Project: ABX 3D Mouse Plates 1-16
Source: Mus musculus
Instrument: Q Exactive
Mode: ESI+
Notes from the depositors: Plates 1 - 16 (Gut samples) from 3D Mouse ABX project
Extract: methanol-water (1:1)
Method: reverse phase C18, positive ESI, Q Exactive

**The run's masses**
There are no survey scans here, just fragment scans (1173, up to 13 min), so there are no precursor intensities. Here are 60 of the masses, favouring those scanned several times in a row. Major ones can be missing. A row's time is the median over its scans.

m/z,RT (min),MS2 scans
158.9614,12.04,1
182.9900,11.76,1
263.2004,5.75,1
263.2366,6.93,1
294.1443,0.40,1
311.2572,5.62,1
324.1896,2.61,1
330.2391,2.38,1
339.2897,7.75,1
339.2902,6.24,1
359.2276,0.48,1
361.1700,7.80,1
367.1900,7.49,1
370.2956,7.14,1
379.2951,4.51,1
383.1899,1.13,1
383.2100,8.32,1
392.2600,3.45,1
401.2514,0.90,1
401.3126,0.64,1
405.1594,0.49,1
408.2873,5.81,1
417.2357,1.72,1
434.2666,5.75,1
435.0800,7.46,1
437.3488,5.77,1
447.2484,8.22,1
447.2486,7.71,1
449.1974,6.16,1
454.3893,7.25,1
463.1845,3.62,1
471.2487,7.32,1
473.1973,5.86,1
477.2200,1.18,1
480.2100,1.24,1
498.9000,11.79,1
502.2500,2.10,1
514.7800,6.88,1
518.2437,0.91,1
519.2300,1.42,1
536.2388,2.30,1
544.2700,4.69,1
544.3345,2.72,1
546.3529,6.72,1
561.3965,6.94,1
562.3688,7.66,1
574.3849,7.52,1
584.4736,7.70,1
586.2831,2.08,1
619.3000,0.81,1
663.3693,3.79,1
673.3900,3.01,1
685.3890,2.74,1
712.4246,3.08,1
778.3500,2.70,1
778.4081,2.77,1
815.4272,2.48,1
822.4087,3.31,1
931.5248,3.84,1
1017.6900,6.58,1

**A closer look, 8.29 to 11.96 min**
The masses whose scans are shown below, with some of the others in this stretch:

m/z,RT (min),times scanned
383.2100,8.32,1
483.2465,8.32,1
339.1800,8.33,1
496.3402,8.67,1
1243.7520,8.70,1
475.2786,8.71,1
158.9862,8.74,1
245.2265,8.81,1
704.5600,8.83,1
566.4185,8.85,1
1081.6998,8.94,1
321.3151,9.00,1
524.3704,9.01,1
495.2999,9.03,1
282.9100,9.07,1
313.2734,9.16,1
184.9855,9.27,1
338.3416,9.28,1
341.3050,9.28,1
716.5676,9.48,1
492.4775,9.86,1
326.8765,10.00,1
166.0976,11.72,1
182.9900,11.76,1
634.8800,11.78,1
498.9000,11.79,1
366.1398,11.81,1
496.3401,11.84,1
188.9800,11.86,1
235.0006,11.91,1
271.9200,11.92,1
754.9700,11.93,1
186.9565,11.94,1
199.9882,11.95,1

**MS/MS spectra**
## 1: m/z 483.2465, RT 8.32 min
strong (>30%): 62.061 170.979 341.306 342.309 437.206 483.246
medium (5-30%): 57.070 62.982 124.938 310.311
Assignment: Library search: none. Formula: undetermined. Precursor loses C2H6O to 437.206. By mass alone: 62.061 C2H8NO+, 57.070 C4H9+.

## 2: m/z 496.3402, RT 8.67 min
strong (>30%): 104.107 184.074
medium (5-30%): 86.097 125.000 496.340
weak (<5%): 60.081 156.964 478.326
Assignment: lysophosphatidylcholine; LPC 16:0; C24H50NO7P; [M+H]+.
Fragment ions: 496.340: C24H51NO7P+ precursor | 184.074: C5H15NO4P+ | 125.000: C2H6O4P+ | 104.107: C5H14NO+ | 86.097: C5H12N+

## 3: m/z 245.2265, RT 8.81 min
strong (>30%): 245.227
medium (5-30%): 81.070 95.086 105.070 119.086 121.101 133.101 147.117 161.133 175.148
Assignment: Composition C18H29+; not identified further.
Fragment ions: 245.227: C18H29+ precursor | 175.148: C13H19+ loss of C5H10 | 161.133: C12H17+ loss of C6H12 | 147.117: C11H15+ loss of C7H14 | 133.101: C10H13+ | 121.101: C9H13+ | 119.086: C9H11+ | 105.070: C8H9+ | 95.086: C7H11+ | 81.070: C6H9+

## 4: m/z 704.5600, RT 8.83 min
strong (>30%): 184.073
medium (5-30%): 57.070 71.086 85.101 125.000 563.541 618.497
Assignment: Composition C39H79NO7P+; not identified further.
Fragment ions: 563.541: C37H71O3+ | 184.073: C5H15NO4P+ | 125.000: C2H6O4P+ | 85.101: C6H13+ | 71.086: C5H11+ | 57.070: C4H9+

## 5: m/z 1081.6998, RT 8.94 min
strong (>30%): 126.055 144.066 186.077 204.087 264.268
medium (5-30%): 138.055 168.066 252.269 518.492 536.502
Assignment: Composition C54H101N2O19+; not identified further. Likely class: Sphingolipids.
Fragment ions: 518.492: C34H64NO2+ | 264.268: C18H34N+ | 252.269: C17H34N+ | 204.087: C8H14NO5+ | 186.077: C8H12NO4+ | 168.066: C8H10NO3+ | 144.066: C6H10NO3+ | 138.055: C7H8NO2+ | 126.055: C6H8NO2+

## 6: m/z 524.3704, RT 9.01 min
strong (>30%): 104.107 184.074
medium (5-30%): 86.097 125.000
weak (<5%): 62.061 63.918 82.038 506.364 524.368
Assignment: Level 3: LPC 18:0 | C26H54NO7P | [M+H]+.
Fragment ions: 524.368: C26H55NO7P+ precursor | 184.074: C5H15NO4P+ | 125.000: C2H6O4P+ | 104.107: C5H14NO+ | 86.097: C5H12N+

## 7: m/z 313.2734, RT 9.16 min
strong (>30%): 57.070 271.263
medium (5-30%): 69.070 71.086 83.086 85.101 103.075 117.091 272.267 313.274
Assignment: A weak lead: MG 16:0, C19H38O4, [M+H-H2O]+.
Fragment ions: 313.274: C19H37O3+ precursor | 271.263: C17H35O2+ loss of C2H2O | 117.091: C6H13O2+ | 103.075: C5H11O2+ | 85.101: C6H13+ | 83.086: C6H11+ | 71.086: C5H11+ | 69.070: C5H9+ | 57.070: C4H9+

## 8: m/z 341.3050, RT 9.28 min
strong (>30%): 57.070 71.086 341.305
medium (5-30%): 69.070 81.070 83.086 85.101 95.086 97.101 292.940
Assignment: Composition C21H41O3+; not identified further. Likely class: Glycerolipids.
Fragment ions: 341.305: C21H41O3+ precursor | 97.101: C7H13+ | 95.086: C7H11+ | 85.101: C6H13+ | 83.086: C6H11+ | 81.070: C6H9+ | 71.086: C5H11+ | 69.070: C5H9+ | 57.070: C4H9+

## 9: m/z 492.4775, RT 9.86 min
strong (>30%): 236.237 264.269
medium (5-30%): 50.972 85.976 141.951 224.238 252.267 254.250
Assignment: [M+H-H2O]+ of Cer 32:1;O2, C32H63NO3 (rule-based lipid annotation). Sum composition; the individual chains are not resolved.
Fragment ions: 264.269: C18H34N+ | 236.237: C16H30N+ | 224.238: C15H30N+

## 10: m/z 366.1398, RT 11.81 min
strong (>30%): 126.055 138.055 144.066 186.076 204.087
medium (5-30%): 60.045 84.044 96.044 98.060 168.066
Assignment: Composition C14H24NO10+; not identified further.
Fragment ions: 204.087: C8H14NO5+ | 186.076: C8H12NO4+ | 168.066: C8H10NO3+ | 144.066: C6H10NO3+ | 138.055: C7H8NO2+ | 126.055: C6H8NO2+ | 98.060: C5H8NO+ | 96.044: C5H6NO+ | 84.044: C4H6NO+ | 60.045: C2H6NO+

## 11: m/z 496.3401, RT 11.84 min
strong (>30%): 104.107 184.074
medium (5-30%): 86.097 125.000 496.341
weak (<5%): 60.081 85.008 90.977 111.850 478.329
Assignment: Lipid: LPC 16:0 (C24H50NO7P, [M+H]+). Branching and the place of the chain on the backbone are not determined.
Fragment ions: 496.341: C24H51NO7P+ precursor | 184.074: C5H15NO4P+ | 125.000: C2H6O4P+ | 104.107: C5H14NO+ | 86.097: C5H12N+ | 60.081: C3H10N+

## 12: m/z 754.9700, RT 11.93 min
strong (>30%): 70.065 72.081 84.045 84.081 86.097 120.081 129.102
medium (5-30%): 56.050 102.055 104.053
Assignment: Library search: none. Formula: undetermined. By mass alone: 120.081 C8H10N+, 102.055 C4H8NO2+, 86.097 C5H12N+, 84.081 C5H10N+, 84.045 C4H6NO+, 72.081 C4H10N+, 70.065 C4H8N+, 56.050 C3H6N+. Commonly read as 120.081 (phenylalanine immonium), 86.097 (leucine or isoleucine immonium), 84.081 (lysine or pipecolate immonium), though other structures fit.

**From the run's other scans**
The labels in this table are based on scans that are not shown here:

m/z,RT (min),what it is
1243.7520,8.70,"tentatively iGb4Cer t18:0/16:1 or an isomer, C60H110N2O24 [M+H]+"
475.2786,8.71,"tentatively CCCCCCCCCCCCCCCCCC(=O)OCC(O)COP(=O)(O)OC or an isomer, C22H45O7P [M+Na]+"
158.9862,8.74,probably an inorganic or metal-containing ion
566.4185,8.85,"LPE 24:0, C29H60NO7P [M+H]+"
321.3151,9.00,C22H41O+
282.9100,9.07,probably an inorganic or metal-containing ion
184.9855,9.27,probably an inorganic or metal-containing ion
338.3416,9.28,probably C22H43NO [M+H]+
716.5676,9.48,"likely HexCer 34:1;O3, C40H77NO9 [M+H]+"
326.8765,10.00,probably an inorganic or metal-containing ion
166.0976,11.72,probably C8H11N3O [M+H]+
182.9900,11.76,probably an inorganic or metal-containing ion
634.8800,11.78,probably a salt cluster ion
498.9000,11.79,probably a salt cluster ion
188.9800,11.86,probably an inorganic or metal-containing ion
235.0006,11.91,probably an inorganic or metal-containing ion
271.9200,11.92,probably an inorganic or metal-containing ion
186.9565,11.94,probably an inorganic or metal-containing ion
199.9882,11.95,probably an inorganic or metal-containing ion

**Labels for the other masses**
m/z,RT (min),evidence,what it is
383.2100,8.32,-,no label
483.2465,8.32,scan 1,no label
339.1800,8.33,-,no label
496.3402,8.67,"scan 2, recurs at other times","LPC 16:0, C24H50NO7P [M+H]+ (perhaps background, or a peak's tail)"
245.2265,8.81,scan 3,C18H29+
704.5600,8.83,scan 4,C39H79NO7P+
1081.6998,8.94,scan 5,C54H101N2O19+
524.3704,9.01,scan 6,"LPC 18:0, C26H54NO7P [M+H]+"
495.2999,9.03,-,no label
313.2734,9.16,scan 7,"tentatively MG 16:0, C19H38O4 [M+H-H2O]+"
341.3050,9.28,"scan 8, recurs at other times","C21H41O3+ (perhaps background, or a peak's tail)"
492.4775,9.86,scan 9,"Cer 32:1;O2, C32H63NO3 [M+H-H2O]+"
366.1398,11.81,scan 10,C14H24NO10+
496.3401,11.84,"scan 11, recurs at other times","LPC 16:0, C24H50NO7P [M+H]+ (perhaps background, or a peak's tail)"
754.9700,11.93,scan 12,no label